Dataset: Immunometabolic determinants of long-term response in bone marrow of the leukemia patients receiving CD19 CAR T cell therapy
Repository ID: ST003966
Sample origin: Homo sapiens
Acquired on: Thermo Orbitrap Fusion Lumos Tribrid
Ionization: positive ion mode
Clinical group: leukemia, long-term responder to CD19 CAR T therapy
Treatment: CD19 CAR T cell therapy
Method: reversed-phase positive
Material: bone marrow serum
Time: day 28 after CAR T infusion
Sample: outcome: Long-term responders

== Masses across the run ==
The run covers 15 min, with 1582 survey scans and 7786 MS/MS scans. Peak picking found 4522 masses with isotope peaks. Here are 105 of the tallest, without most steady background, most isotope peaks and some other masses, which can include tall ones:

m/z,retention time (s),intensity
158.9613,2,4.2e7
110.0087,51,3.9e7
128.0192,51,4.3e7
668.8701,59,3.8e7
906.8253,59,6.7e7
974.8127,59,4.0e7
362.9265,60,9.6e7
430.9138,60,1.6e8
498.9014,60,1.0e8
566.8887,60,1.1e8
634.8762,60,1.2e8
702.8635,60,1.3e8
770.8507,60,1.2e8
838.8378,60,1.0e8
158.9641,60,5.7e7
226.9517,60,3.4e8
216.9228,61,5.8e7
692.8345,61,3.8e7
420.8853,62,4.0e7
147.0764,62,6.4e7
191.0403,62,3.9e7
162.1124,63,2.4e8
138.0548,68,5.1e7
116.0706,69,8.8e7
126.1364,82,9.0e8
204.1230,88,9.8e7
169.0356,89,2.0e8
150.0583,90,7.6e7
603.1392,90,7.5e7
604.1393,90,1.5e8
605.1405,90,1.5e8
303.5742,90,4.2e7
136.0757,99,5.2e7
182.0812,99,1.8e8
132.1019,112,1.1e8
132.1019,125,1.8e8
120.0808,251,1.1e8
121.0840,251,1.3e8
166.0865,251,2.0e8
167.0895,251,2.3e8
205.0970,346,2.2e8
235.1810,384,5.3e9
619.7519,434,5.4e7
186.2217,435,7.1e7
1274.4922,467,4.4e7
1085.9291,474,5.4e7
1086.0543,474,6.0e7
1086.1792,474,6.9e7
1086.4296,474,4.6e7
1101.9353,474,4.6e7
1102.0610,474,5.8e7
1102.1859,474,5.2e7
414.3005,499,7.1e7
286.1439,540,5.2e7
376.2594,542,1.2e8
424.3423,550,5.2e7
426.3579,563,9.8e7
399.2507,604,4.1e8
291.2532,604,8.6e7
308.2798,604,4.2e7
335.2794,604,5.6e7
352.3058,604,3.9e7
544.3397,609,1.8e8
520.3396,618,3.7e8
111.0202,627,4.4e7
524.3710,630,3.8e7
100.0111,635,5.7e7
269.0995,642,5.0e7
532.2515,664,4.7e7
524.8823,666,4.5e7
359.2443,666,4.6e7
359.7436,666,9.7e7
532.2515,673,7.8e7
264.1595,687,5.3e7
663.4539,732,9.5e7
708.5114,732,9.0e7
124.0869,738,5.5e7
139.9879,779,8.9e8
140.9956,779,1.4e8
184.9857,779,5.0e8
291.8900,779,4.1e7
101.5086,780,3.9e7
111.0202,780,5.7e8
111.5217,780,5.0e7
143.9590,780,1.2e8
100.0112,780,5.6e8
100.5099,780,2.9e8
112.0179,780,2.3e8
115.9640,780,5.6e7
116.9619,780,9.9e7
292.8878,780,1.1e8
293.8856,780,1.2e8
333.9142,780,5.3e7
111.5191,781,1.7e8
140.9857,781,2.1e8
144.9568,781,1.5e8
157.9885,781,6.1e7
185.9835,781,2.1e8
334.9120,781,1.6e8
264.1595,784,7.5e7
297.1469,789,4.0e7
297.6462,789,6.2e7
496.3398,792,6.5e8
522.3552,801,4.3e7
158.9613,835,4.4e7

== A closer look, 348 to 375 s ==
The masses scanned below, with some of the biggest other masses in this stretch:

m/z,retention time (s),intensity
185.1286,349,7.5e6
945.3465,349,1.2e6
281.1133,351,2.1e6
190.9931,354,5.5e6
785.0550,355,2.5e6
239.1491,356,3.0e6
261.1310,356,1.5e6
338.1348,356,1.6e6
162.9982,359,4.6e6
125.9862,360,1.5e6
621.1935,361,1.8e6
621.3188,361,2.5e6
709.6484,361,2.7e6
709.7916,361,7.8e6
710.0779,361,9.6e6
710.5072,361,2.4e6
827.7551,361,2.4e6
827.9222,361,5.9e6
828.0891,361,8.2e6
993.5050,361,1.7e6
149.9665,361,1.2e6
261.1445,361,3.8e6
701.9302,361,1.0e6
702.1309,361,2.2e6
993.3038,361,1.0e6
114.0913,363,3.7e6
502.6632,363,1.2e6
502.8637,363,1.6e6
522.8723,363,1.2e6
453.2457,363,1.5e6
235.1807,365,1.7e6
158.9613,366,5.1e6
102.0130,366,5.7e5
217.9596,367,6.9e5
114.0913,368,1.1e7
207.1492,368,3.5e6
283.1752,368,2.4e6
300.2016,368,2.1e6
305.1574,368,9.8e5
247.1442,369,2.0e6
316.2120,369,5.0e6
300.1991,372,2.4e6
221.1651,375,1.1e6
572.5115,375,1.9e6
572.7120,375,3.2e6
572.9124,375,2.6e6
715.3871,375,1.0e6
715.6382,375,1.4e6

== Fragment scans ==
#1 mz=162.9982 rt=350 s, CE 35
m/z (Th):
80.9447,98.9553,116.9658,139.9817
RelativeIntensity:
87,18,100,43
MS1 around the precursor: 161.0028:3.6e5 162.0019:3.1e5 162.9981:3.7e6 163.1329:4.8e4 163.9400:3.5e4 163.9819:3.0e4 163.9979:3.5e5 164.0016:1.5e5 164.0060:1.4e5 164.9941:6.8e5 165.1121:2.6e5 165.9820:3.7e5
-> Likely inorganic or metal-containing ion.

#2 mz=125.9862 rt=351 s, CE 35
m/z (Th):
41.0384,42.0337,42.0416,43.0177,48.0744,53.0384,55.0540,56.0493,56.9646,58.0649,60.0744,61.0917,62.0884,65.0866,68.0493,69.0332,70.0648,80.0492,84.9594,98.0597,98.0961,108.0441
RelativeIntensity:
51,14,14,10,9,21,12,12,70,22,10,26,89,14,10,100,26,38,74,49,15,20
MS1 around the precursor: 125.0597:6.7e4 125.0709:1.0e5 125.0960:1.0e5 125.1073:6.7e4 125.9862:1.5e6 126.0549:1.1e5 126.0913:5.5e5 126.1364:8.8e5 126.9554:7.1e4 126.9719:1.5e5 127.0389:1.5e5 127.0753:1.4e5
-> Unknown. The spectrum may be mixed.

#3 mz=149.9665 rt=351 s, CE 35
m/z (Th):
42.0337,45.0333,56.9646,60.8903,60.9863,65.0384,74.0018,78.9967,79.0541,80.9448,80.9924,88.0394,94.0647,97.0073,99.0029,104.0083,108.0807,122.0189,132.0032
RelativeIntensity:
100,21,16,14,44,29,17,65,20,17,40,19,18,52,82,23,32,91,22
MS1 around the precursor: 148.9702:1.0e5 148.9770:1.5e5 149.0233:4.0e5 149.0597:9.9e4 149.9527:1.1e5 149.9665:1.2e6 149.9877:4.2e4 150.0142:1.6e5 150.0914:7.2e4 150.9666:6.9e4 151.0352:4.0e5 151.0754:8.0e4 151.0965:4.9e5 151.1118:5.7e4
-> Not annotated.

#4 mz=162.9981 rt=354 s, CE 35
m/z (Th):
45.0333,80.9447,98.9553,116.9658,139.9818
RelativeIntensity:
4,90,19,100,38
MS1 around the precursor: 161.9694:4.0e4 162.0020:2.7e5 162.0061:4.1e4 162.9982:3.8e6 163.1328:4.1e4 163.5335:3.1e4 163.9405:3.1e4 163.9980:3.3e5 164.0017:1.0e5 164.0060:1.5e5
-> Likely inorganic or metal-containing ion.

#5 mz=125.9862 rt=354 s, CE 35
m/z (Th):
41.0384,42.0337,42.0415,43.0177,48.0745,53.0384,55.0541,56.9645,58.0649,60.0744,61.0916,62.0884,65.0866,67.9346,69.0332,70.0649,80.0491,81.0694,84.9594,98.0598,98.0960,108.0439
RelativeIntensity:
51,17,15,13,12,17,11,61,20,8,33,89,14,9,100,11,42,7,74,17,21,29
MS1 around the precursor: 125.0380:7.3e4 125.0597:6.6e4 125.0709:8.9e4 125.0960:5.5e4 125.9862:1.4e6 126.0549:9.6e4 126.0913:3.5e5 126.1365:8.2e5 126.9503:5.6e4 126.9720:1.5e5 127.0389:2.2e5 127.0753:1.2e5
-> No confident match or formula.

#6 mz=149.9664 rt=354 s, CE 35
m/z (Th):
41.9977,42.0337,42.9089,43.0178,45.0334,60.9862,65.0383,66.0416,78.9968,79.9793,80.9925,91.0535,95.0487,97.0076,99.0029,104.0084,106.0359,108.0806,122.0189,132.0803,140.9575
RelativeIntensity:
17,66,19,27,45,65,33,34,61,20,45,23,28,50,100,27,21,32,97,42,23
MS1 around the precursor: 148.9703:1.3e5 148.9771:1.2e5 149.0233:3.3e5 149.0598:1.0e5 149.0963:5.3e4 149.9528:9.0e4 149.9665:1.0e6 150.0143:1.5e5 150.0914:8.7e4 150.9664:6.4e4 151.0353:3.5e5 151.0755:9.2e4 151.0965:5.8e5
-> No confident match or formula.

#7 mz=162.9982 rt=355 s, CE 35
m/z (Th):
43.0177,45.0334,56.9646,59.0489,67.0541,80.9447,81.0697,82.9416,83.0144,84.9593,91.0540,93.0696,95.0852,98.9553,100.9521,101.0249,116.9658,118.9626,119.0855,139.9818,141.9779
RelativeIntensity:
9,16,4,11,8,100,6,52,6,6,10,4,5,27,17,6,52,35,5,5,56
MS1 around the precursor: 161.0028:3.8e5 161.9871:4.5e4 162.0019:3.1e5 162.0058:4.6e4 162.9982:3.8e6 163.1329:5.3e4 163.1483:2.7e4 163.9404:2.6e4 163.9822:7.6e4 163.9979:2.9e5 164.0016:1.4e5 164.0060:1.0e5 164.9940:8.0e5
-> Likely inorganic or metal-containing ion.

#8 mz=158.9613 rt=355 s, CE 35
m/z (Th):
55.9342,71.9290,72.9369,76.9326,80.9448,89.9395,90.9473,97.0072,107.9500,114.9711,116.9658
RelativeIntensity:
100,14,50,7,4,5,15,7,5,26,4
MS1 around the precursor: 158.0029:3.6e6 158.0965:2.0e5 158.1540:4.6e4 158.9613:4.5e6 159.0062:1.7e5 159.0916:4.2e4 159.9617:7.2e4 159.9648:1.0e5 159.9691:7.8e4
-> Likely salt cluster ion.

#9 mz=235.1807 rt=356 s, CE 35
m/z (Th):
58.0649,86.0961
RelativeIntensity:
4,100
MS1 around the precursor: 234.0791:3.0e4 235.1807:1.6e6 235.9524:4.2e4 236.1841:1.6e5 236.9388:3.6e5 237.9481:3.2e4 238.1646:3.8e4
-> Ion C14H23N2O+, likely [M+H]+ of C14H22N2O; structure open.
Peak formulas, by exact mass:
- 86.0961 C5H12N+
- 58.0649 C3H8N+

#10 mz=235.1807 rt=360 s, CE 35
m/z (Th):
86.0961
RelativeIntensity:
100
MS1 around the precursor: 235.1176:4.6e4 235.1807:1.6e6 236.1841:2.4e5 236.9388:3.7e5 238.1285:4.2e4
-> Ion C14H23N2O+, likely [M+H]+ of C14H22N2O; structure open.
Peak formulas, by exact mass:
- 86.0961 C5H12N+

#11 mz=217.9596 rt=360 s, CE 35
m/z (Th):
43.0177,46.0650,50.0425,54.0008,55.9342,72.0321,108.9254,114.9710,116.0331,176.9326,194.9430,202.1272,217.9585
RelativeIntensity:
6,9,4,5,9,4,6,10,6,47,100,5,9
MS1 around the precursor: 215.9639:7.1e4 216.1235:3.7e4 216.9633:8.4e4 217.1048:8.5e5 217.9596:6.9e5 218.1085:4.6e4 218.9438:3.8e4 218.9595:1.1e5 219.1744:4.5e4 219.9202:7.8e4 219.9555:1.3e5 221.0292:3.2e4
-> Probably not a sample metabolite as such: salt cluster ion, C4H7NO3NaK2+.

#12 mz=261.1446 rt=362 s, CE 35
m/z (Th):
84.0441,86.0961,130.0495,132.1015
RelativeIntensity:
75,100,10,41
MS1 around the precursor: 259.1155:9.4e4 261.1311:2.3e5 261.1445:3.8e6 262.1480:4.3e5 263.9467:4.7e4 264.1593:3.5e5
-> Tentatively 2-[[(4S)-4-amino-4-carboxybutanoyl]amino]hexanoic acid, CCCCC(NC(=O)CCC(N)C(=O)O)C(=O)O or a related isomer (C11H20N2O5, [M+H]+). Class: Carboxylic acids and derivatives.
Peak formulas, by exact mass:
- 132.1015 C6H14NO2+
- 130.0495 C5H8NO3+
- 86.0961 C5H12N+
- 84.0441 C4H6NO+

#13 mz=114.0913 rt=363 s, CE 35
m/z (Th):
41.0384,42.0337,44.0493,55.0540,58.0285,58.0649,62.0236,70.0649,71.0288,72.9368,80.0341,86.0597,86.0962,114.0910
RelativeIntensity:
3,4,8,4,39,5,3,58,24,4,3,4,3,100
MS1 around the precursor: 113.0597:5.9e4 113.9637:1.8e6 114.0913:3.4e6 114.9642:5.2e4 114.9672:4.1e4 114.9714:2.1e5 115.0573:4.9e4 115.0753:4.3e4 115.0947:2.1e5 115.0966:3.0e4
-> Ion C6H12NO+, likely [M+H]+ of C6H11NO; structure open.
Peak formulas, by exact mass:
- 114.0910 C6H12NO+ precursor
- 86.0962 C5H12N+
- 86.0597 C4H8NO+
- 70.0649 C4H8N+
- 58.0649 C3H8N+
- 58.0285 C2H4NO+
- 55.0540 C4H7+
- 44.0493 C2H6N+
- 42.0337 C2H4N+
- 41.0384 C3H5+

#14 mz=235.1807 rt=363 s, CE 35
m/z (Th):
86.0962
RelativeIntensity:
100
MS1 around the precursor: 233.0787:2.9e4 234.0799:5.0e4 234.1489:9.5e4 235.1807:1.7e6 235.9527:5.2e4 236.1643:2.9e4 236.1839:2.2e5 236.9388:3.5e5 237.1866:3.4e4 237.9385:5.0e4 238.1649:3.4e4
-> Ion C14H23N2O+, likely [M+H]+ of C14H22N2O; structure open.
Peak formulas, by exact mass:
- 86.0962 C5H12N+

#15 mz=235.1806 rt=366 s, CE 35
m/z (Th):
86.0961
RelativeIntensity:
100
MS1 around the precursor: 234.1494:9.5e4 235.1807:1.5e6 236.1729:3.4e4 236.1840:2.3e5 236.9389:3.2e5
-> Ion C14H23N2O+, likely [M+H]+ of C14H22N2O; structure open.
Peak formulas, by exact mass:
- 86.0961 C5H12N+

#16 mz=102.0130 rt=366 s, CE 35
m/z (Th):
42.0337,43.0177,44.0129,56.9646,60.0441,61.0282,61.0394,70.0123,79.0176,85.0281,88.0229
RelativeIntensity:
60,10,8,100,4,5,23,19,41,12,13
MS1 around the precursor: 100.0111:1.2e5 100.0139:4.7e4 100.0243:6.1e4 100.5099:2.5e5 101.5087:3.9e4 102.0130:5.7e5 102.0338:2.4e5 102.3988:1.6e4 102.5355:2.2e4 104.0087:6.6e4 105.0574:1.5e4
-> Small ions: 43.0177 C2H3O+, 42.0337 C2H4N+.

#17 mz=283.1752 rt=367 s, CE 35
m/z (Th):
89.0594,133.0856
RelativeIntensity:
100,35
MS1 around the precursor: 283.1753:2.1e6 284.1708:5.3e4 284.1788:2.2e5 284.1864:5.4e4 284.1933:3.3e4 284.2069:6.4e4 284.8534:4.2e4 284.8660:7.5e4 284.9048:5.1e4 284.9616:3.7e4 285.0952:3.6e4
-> Tentatively Hexaethylene glycol, OCCOCCOCCOCCOCCOCCO (C12H26O7, [M+H]+). Class: Organooxygen compounds.
Peak formulas, by exact mass:
- 133.0856 C6H13O3+
- 89.0594 C4H9O2+
Candidates for C12H26O7 [M+H]+, with the chance of each:
- 0.61 Hexaethylene glycol, OCCOCCOCCOCCOCCOCCO
- 0.39 other

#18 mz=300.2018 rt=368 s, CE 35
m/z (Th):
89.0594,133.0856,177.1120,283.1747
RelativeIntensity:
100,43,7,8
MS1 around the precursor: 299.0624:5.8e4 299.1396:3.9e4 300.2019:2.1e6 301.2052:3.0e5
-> Comes out with scan 17, and the two masses fit one molecule, C12H26O7, as [M+H]+ there and [M+NH4]+ here. Tentatively Hexaethylene glycol, OCCOCCOCCOCCOCCOCCO (C12H26O7, [M+NH4]+). Class: Organooxygen compounds.
Peak formulas, by exact mass:
- 283.1747 C12H27O7+
- 133.0856 C6H13O3+
- 89.0594 C4H9O2+
Candidates for C12H26O7 [M+NH4]+, with the chance of each:
- 0.52 Hexaethylene glycol, OCCOCCOCCOCCOCCOCCO
- 0.48 other

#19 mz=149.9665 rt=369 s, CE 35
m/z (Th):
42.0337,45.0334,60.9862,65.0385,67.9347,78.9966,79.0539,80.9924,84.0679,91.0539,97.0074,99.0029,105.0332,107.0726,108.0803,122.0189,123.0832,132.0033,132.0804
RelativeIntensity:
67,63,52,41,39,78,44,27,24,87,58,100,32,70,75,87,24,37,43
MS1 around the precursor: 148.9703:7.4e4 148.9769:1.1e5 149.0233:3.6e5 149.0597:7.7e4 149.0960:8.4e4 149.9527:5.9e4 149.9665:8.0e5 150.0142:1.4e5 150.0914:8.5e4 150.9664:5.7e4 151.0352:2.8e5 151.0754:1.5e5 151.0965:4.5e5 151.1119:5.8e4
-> No confident match or formula.

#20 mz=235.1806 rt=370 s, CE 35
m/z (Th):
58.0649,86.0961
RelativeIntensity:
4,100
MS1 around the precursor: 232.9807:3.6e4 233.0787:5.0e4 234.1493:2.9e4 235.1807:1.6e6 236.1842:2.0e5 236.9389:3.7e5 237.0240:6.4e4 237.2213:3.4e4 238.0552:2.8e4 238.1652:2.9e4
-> Ion C14H23N2O+, likely [M+H]+ of C14H22N2O; structure open.
Peak formulas, by exact mass:
- 86.0961 C5H12N+
- 58.0649 C3H8N+

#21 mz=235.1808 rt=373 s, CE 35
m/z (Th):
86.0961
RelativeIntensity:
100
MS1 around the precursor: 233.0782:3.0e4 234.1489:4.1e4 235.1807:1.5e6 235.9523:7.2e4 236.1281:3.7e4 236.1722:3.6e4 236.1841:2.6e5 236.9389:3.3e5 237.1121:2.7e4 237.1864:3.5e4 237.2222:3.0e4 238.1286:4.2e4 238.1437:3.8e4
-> Ion C14H23N2O+, likely [M+H]+ of C14H22N2O; structure open.
Peak formulas, by exact mass:
- 86.0961 C5H12N+

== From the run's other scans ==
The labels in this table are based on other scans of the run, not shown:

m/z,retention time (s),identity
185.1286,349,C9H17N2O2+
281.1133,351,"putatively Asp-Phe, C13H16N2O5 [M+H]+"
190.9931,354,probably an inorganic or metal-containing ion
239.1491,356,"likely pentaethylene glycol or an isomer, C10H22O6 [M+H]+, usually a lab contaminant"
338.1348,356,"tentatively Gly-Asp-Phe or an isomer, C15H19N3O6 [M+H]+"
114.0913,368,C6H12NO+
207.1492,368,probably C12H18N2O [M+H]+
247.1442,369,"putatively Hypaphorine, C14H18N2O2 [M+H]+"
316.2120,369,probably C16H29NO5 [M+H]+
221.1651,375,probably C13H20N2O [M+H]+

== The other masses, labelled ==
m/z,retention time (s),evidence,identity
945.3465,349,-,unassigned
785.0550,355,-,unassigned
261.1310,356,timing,"probably [M+Na]+ of the molecule that gives 239.1491 (likely pentaethylene glycol or an isomer), usually a lab contaminant"
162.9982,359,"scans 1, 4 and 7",probably an inorganic or metal-containing ion
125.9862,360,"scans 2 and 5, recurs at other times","unassigned (perhaps background, or a peak's tail)"
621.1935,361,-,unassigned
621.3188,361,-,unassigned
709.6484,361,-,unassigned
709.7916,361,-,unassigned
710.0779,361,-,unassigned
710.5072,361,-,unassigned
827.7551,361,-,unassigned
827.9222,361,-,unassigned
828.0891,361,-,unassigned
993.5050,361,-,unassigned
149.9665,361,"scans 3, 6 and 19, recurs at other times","unassigned (perhaps background, or a peak's tail)"
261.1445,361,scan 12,"tentatively 2-[[(4S)-4-amino-4-carboxybutanoyl]amino]hexanoic acid or an isomer, C11H20N2O5 [M+H]+"
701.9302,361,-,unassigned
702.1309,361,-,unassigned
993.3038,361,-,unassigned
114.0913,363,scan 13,probably C6H11NO [M+H]+
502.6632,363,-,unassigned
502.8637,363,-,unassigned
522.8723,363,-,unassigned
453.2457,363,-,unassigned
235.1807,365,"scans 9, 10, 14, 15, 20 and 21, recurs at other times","probably C14H22N2O [M+H]+ (perhaps background, or a peak's tail)"
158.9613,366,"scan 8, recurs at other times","probably a salt cluster ion (perhaps background, or a peak's tail)"
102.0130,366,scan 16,unassigned
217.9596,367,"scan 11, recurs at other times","probably a salt cluster ion (perhaps background, or a peak's tail)"
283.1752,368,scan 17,"tentatively Hexaethylene glycol, C12H26O7 [M+H]+, usually a lab contaminant"
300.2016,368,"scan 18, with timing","probably [M+NH4]+ of the molecule that gives 283.1752 (tentatively Hexaethylene glycol), usually a lab contaminant"
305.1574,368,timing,"probably [M+Na]+ of the molecule that gives 283.1752 (tentatively Hexaethylene glycol), usually a lab contaminant"
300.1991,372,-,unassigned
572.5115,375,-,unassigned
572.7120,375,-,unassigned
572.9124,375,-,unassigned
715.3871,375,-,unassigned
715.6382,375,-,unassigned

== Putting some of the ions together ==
- At 356 s, 2 masses probably come from one molecule, likely pentaethylene glycol or an isomer (C10H22O6), usually a lab contaminant: 239.1491 [M+H]+ and 261.1310 [M+Na]+.
- At 368 s, 3 masses probably come from one molecule, tentatively Hexaethylene glycol (C12H26O7), usually a lab contaminant: 283.1752 [M+H]+, 305.1574 [M+Na]+ and 300.2016 [M+NH4]+.